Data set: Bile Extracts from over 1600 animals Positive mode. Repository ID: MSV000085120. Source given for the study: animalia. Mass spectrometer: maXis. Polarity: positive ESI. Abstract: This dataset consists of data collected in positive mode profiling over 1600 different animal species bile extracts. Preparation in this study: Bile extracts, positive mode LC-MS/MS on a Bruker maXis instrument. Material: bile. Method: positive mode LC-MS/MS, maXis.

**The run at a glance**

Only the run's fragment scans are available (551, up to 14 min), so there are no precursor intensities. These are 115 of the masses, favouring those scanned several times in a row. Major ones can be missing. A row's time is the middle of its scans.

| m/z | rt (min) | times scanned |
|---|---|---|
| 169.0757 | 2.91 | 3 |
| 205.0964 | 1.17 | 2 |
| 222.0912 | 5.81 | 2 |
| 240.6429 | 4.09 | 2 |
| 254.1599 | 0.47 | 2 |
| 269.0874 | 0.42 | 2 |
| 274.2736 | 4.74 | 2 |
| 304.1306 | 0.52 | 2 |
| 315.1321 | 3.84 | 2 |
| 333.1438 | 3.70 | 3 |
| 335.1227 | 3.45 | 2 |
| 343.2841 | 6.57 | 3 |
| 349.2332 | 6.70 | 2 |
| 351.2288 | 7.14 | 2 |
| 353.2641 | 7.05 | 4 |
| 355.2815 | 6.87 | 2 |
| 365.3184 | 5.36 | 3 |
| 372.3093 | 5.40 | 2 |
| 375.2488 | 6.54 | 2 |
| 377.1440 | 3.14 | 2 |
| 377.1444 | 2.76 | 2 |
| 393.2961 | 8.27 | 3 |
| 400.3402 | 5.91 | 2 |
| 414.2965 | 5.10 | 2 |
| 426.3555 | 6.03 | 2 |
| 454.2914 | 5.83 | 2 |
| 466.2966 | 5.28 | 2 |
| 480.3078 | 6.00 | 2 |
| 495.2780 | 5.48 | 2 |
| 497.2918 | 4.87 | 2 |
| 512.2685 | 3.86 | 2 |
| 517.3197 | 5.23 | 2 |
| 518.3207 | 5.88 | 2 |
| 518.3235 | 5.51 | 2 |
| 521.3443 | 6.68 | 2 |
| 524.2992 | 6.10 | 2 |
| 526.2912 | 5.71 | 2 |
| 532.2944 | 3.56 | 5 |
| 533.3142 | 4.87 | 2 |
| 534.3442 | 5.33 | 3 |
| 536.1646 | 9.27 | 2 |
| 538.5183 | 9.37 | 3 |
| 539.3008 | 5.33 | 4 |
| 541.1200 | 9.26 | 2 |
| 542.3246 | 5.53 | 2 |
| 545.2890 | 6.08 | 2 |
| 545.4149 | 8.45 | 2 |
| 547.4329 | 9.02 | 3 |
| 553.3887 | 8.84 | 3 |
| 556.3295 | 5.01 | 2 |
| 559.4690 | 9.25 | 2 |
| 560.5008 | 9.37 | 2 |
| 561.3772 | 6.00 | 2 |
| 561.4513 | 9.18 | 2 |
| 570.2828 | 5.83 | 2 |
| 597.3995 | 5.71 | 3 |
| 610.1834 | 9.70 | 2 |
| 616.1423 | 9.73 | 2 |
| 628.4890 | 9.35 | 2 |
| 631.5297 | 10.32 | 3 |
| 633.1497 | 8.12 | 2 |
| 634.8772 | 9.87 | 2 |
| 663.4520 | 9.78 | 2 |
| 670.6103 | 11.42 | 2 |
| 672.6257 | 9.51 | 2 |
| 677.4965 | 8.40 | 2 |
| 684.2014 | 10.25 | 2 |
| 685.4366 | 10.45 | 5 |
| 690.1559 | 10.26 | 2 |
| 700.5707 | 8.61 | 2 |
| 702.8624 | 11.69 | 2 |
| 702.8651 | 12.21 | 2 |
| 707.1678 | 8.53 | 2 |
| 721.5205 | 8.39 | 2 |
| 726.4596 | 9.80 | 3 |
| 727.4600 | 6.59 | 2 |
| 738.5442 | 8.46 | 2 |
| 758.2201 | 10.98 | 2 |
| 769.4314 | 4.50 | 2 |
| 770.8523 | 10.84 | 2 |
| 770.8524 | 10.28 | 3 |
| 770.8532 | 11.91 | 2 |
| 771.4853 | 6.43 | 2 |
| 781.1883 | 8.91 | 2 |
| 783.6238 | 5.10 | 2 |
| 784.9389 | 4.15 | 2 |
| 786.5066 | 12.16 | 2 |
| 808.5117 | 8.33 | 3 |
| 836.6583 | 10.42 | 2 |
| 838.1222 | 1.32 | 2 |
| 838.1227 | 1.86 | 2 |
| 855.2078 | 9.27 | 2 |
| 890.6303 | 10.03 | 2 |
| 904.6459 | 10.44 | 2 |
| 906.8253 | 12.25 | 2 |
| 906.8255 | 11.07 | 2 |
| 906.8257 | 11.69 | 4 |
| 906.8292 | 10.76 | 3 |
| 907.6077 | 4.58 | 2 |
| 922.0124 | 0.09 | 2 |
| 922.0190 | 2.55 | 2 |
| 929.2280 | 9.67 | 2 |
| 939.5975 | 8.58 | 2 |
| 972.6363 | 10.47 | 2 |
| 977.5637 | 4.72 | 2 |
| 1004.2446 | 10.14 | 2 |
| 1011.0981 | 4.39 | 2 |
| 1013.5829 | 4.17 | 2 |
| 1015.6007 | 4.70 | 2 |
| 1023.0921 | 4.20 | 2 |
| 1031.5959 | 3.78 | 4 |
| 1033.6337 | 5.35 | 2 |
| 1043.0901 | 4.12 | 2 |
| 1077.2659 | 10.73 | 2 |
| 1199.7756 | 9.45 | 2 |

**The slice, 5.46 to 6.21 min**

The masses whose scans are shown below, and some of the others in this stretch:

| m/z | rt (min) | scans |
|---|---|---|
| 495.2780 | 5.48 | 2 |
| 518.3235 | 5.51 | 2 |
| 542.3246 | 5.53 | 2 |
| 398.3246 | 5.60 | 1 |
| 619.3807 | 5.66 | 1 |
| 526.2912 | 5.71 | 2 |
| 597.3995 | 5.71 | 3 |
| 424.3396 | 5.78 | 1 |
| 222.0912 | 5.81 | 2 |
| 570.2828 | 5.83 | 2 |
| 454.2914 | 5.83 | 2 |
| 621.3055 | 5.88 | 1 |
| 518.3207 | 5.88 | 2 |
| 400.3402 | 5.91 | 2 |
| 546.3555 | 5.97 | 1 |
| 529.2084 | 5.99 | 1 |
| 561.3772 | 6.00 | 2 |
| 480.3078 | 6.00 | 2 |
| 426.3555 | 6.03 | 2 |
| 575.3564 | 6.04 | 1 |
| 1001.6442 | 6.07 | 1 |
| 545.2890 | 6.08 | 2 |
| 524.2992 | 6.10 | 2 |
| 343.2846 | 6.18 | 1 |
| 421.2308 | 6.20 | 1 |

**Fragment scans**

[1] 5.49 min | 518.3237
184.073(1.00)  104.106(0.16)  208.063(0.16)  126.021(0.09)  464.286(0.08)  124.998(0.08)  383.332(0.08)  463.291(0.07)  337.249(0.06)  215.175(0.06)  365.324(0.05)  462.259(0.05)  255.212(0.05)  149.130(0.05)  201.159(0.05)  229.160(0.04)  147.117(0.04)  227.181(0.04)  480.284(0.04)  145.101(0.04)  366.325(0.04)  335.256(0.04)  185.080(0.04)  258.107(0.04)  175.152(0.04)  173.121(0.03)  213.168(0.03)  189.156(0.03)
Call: Level 3: LPC 18:3 | C26H48NO7P | [M+H]+. The chain is known only by its carbons and double bonds.
Peak formulas, by exact mass:
- 104.106 C5H14NO+
- 124.998 C2H6O4P+
- 145.101 C11H13+
- 147.117 C11H15+
- 184.073 C5H15NO4P+
- 227.181 C17H23+
- 229.160 C16H21O+
- 255.212 C19H27+
- 462.259 C22H41NO7P+ loss of C4H8

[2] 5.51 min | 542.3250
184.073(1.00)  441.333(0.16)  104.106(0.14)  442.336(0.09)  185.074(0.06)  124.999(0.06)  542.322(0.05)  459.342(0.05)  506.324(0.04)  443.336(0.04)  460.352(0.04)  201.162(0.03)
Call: Level 3: LPC 20:5 | C28H48NO7P | [M+H]+. The chain is known only by its carbons and double bonds.
Peak formulas, by exact mass:
- 104.106 C5H14NO+
- 124.999 C2H6O4P+
- 184.073 C5H15NO4P+
- 542.322 C28H49NO7P+ precursor

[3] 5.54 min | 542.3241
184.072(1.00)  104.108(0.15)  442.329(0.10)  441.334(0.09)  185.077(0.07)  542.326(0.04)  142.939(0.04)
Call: [M+H]+ of LPC 20:5, C28H48NO7P (rule-based lipid annotation). Double-bond position and branching are not determined.
Peak formulas, by exact mass:
- 104.108 C5H14NO+
- 184.072 C5H15NO4P+
- 442.329 C28H44NO3+
- 542.326 C28H49NO7P+ precursor

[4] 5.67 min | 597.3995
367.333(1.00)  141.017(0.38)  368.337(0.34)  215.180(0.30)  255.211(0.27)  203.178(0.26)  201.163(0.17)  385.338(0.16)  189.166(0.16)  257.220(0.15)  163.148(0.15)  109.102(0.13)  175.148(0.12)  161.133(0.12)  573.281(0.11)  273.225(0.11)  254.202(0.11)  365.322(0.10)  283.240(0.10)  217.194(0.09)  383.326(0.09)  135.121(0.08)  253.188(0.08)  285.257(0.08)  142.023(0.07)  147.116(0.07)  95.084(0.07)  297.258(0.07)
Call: Ion C33H57O9+, likely [M+H]+ of C33H56O9; structure open. Likely class: Steroids and steroid derivatives.
Peak formulas, by exact mass:
- 95.084 C7H11+
- 109.102 C8H13+
- 141.017 C6H5O4+
- 147.116 C11H15+
- 161.133 C12H17+
- 163.148 C12H19+
- 175.148 C13H19+
- 201.163 C15H21+
- 203.178 C15H23+
- 215.180 C16H23+
- 217.194 C16H25+
- 255.211 C19H27+
- 283.240 C21H31+
- 285.257 C21H33+
- 297.258 C22H33+
- 367.333 C27H43+

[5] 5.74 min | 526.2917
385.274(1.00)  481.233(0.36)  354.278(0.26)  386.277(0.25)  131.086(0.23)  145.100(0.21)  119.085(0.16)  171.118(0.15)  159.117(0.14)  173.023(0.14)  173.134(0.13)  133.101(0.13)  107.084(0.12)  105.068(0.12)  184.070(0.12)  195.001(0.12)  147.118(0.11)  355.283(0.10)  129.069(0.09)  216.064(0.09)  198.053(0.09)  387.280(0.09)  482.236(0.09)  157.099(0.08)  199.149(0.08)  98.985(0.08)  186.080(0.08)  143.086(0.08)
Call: Ion formula C27H45NO7P+; adduct and structure open. Likely class: Glycerophospholipids.
Peak formulas, by exact mass:
- 98.985 H4O4P+
- 107.084 C8H11+
- 119.085 C9H11+
- 129.069 C10H9+
- 131.086 C10H11+
- 133.101 C10H13+
- 143.086 C11H11+
- 145.100 C11H13+
- 147.118 C11H15+
- 159.117 C12H15+
- 199.149 C15H19+
- 385.274 C25H37O3+
- 481.233 C25H38O7P+ loss of C2H7N

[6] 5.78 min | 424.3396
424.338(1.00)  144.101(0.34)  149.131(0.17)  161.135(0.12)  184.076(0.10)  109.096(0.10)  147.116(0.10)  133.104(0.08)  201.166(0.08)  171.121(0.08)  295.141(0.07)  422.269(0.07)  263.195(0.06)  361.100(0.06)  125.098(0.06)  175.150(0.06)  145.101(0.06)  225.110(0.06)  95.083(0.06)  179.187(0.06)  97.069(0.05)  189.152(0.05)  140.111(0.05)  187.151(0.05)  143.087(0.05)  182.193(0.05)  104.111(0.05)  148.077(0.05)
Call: Tentative composition C25H46NO4+. A better scan would help confirm this.

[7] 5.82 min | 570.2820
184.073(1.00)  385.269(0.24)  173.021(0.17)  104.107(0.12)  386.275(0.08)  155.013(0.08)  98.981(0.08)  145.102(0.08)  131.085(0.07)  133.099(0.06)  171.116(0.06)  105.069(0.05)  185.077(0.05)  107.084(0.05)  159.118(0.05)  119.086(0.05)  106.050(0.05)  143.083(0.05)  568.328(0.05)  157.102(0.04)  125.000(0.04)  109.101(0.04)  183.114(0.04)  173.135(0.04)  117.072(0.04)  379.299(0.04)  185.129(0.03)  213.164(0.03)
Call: Probably LPS 22:6, C28H44NO9P, as [M+H]+.
Peak formulas, by exact mass:
- 104.107 C5H14NO+
- 105.069 C8H9+
- 106.050 C3H8NO3+
- 107.084 C8H11+
- 109.101 C8H13+
- 119.086 C9H11+
- 125.000 C2H6O4P+
- 131.085 C10H11+
- 145.102 C11H13+
- 159.118 C12H15+
- 171.116 C13H15+
- 173.021 C3H10O6P+
- 183.114 C7H20O3P+
- 184.073 C5H15NO4P+

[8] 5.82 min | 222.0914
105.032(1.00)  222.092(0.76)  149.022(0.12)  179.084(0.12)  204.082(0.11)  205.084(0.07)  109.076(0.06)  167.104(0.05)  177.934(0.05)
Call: Ion C15H12NO+, likely [M+H]+ of C15H11NO; structure open.
Structure candidates for C15H11NO [M+H]+, most likely first:
- 0.48 2,5-Diphenyloxazole, c1ccc(-c2cnc(-c3ccccc3)o2)cc1
- 0.07 3-phenylisochromen-1-imine, N=c1oc(-c2ccccc2)cc2ccccc12
- 0.07 3-oxo-2,3-diphenylpropanenitrile, N#CC(C(=O)c1ccccc1)c1ccccc1
- 0.38 something else
Peak formulas, by exact mass:
- 105.032 C7H5O+
- 179.084 C14H11+ loss of HNCO
- 204.082 C15H10N+ loss of H2O
- 222.092 C15H12NO+ precursor

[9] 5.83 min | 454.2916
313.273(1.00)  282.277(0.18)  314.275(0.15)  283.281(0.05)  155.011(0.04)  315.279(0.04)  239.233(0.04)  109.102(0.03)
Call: [M+H]+ of LPE 16:0, C21H44NO7P (rule-based lipid annotation). The spectrum gives chain length, not branching or attachment site.
Peak formulas, by exact mass:
- 282.277 C18H36NO+
- 313.273 C19H37O3+

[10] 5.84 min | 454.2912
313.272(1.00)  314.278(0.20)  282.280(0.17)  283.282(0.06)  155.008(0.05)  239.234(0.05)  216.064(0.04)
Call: Level 3: LPE 16:0 | C21H44NO7P | [M+H]+. Branching and the place of the chain on the backbone are not determined.
Peak formulas, by exact mass:
- 239.234 C16H31O+
- 282.280 C18H36NO+
- 313.272 C19H37O3+

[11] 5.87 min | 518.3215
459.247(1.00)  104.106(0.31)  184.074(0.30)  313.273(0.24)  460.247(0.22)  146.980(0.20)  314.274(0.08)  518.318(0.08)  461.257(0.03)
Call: Lipid LPC 16:0 (C24H50NO7P, [M+Na]+); chains and positions are not fixed.
Peak formulas, by exact mass:
- 104.106 C5H14NO+
- 146.980 C2H5NaO4P+
- 313.273 C19H37O3+
- 459.247 C21H41NaO7P+ loss of C3H9N
- 518.318 C24H50NNaO7P+ precursor

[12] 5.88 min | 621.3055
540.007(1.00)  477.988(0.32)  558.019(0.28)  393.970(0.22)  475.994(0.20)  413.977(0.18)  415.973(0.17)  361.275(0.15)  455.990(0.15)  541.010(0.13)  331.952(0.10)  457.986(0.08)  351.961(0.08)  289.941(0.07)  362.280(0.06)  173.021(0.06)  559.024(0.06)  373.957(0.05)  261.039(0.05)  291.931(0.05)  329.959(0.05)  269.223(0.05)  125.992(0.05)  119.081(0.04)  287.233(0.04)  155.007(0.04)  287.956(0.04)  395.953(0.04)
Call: Ion formula C29H50O12P+; adduct and structure open. Much of the strong signal is not assigned to this ion.

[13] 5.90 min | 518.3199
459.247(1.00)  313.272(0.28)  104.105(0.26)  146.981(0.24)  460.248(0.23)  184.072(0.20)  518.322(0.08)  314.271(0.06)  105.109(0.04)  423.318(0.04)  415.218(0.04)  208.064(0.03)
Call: Lipid LPC 16:0 (C24H50NO7P, [M+Na]+); chains and positions are not fixed.
Peak formulas, by exact mass:
- 146.981 C2H5NaO4P+
- 313.272 C19H37O3+
- 459.247 C21H41NaO7P+ loss of C3H9N
- 518.322 C24H50NNaO7P+ precursor

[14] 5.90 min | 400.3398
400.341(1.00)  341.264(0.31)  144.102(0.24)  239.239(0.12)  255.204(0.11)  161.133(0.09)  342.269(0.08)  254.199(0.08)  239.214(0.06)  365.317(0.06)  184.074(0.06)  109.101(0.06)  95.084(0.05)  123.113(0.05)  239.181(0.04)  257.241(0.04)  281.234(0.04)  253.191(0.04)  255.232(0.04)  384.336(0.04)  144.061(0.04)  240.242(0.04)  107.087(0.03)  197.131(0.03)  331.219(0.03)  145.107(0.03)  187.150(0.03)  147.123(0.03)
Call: Ion formula C23H46NO4+; adduct and structure open.

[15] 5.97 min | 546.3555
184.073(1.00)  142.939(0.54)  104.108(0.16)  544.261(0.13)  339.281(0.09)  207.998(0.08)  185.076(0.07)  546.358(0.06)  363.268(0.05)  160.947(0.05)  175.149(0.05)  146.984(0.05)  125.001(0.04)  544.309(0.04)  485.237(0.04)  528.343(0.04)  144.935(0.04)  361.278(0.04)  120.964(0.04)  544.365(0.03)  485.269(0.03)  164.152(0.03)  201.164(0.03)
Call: Ion C28H53NO7P+, likely [M+H]+ of C28H52NO7P; structure open. Likely class: Glycerophospholipids.
Peak formulas, by exact mass:
- 104.108 C5H14NO+
- 125.001 C2H6O4P+
- 146.984 C4H4O4P+
- 175.149 C13H19+
- 184.073 C5H15NO4P+
- 207.998 C5H7NO6P+
- 363.268 C26H35O+
- 546.358 C28H53NO7P+ precursor

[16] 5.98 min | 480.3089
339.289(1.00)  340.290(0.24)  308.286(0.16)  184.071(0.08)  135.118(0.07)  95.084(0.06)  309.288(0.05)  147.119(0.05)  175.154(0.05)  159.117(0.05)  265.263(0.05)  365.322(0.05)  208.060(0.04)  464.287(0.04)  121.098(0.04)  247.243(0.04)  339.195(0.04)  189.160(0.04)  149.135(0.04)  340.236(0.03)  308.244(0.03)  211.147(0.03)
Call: Ion formula C23H47NO7P+; adduct and structure open. Likely class: Glycerophospholipids.
Peak formulas, by exact mass:
- 135.118 C10H15+
- 159.117 C12H15+
- 184.071 C5H15NO4P+
- 208.060 C10H10NO4+
- 247.243 C18H31+
- 339.289 C21H39O3+

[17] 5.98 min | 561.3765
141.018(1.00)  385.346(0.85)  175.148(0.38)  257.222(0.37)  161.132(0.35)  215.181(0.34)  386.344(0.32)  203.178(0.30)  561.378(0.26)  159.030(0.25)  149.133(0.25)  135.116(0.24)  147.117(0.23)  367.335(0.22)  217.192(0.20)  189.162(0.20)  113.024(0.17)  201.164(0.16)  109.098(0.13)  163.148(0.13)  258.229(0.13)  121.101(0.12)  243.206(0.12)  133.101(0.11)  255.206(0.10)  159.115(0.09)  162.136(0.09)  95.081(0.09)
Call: Tentative composition C33H53O7+.
Peak formulas, by exact mass:
- 113.024 C5H5O3+
- 121.101 C9H13+
- 133.101 C10H13+
- 135.116 C10H15+
- 141.018 C6H5O4+
- 147.117 C11H15+
- 149.133 C11H17+
- 159.030 C6H7O5+
- 159.115 C12H15+
- 161.132 C12H17+
- 163.148 C12H19+
- 175.148 C13H19+
- 189.162 C14H21+
- 201.164 C15H21+
- 203.178 C15H23+
- 367.335 C27H43+
- 385.346 C27H45O+
- 561.378 C33H53O7+ precursor

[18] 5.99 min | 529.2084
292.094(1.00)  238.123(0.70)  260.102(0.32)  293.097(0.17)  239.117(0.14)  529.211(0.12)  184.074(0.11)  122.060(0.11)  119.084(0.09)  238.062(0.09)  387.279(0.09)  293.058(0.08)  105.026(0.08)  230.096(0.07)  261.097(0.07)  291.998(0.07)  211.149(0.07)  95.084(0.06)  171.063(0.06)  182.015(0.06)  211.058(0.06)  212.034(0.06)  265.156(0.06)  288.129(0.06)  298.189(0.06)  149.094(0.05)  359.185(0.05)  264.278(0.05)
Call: [M+Na]+ of C32H30N2O4, probably Asperphenamate, O=C(NC(COC(=O)C(Cc1ccccc1)NC(=O)c1ccccc1)Cc1ccccc1)c1ccccc1. Likely class: Carboxylic acids and derivatives.
Structure candidates for C32H30N2O4 [M+Na]+, most likely first:
- 0.86 Asperphenamate, O=C(NC(COC(=O)C(Cc1ccccc1)NC(=O)c1ccccc1)Cc1ccccc1)c1ccccc1
- 0.14 something else
Peak formulas, by exact mass:
- 119.084 C9H11+
- 122.060 C7H8NO+
- 171.063 C6H12NaO4+
- 211.149 C16H19+
- 230.096 C17H12N+
- 238.062 C16H9NNa+
- 238.123 C16H16NO+
- 239.117 C15H15N2O+
- 261.097 C15H14N2NaO+
- 529.211 C32H30N2NaO4+ precursor

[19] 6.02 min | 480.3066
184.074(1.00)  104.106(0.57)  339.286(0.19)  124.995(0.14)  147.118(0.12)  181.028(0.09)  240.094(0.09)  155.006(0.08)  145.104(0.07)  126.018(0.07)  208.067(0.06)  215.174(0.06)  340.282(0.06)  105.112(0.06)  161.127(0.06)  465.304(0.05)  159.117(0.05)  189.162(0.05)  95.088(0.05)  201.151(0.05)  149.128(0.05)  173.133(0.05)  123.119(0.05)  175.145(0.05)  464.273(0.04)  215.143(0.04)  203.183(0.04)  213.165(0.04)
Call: Ion formula C23H47NO7P+; adduct and structure open. Likely class: Glycerophospholipids.
Peak formulas, by exact mass:
- 104.106 C5H14NO+
- 126.018 C5H4NO3+
- 147.118 C11H15+
- 159.117 C12H15+
- 173.133 C13H17+
- 189.162 C14H21+
- 213.165 C16H21+
- 215.143 C15H19O+
- 339.286 C21H39O3+
- 340.282 C20H38NO3+
- 464.273 C22H43NO7P+ loss of CH4

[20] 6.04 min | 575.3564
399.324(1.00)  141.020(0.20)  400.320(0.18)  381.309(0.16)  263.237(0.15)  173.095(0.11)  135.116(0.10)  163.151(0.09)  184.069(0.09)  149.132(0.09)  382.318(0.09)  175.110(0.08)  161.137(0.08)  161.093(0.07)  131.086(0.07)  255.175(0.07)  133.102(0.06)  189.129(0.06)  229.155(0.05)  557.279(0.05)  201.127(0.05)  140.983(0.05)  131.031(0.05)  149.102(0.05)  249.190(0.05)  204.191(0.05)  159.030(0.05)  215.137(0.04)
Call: Tentative composition C33H51O8+.
Peak formulas, by exact mass:
- 131.086 C10H11+
- 135.116 C10H15+
- 149.132 C11H17+
- 173.095 C12H13O+
- 175.110 C12H15O+
- 201.127 C14H17O+
- 255.175 C18H23O+
- 263.237 C18H31O+
- 399.324 C27H43O2+

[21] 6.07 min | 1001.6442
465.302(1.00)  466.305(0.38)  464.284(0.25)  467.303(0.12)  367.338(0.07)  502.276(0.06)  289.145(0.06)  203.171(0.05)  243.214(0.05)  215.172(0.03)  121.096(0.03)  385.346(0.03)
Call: Tentative composition C54H97O12S2+. Likely class: Steroids and steroid derivatives.
Structure candidates for C27H48O6S [2M+H]+, most likely first:
- 0.10 CC(C)C(CCC(C)C1CCC2C3C(O)CC4CC(O)CCC4(C)C3CCC12C)OS(=O)(=O)O
- 0.07 CC(CCCC(C)C1CCC2C3C(O)CC4CC(O)CCC4(C)C3CCC12C)COS(=O)(=O)O (in silico)
- 0.83 something else
Peak formulas, by exact mass:
- 243.214 C15H31S+

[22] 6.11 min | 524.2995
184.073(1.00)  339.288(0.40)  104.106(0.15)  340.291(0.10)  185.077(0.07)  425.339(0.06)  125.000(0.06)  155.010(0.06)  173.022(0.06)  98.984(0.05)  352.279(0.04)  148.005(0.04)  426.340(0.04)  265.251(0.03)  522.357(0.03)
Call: Lipid LPS 18:1 (C24H46NO9P, [M+H]+); chains and positions are not fixed.
Peak formulas, by exact mass:
- 98.984 H4O4P+
- 104.106 C5H14NO+
- 125.000 C2H6O4P+
- 155.010 C3H8O5P+
- 184.073 C5H15NO4P+
- 339.288 C21H39O3+

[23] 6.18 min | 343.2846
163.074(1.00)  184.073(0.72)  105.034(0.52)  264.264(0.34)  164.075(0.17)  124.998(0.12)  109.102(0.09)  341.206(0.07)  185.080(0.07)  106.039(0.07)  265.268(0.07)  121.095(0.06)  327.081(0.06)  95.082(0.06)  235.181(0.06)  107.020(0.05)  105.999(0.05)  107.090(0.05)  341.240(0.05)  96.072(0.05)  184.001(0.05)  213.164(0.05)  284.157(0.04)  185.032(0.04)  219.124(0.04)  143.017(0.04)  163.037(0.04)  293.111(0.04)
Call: Tentative formulas, best first: C20H39O4+, score 0.64. The first would be C20H38O4 as [M+H]+. Under C20H39O4+: fragments: 109.102 C8H13+, 105.034 C7H5O+.

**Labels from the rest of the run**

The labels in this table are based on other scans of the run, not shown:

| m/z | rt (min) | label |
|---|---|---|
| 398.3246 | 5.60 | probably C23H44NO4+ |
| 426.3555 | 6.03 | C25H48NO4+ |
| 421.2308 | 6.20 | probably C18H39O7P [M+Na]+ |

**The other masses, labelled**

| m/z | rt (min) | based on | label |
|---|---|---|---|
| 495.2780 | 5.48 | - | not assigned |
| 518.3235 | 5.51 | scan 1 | LPC 18:3, C26H48NO7P [M+H]+ |
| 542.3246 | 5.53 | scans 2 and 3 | LPC 20:5, C28H48NO7P [M+H]+ |
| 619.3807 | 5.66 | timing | probably [M+Na]+ of the molecule that gives 597.3995 (C33H56O9) |
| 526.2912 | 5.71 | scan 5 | C27H45NO7P+ |
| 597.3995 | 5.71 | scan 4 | probably C33H56O9 [M+H]+ |
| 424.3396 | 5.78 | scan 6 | tentatively C25H46NO4+ |
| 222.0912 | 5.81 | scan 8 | probably C15H11NO [M+H]+ |
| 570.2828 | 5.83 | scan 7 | likely LPS 22:6, C28H44NO9P [M+H]+ |
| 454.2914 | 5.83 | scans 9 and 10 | LPE 16:0, C21H44NO7P [M+H]+ |
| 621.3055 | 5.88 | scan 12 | probably C29H50O12P+ (the spectrum may be mixed) |
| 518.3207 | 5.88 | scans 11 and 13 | LPC 16:0, C24H50NO7P [M+Na]+ |
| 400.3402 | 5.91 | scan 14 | probably C23H46NO4+ |
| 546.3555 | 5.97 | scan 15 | probably C28H52NO7P [M+H]+ |
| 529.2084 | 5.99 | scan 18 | likely Asperphenamate, C32H30N2O4 [M+Na]+ |
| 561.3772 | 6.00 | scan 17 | tentatively C33H53O7+ |
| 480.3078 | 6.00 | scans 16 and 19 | C23H47NO7P+ |
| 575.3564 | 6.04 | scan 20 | tentatively C33H51O8+ |
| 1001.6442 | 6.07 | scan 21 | tentatively C54H97O12S2+ |
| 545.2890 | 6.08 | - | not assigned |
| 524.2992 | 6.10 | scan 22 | LPS 18:1, C24H46NO9P [M+H]+ |
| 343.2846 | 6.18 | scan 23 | not assigned |

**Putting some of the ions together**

- At 5.71 min, 2 masses probably come from one molecule, C33H56O9: 597.3995 [M+H]+ and 619.3807 [M+Na]+.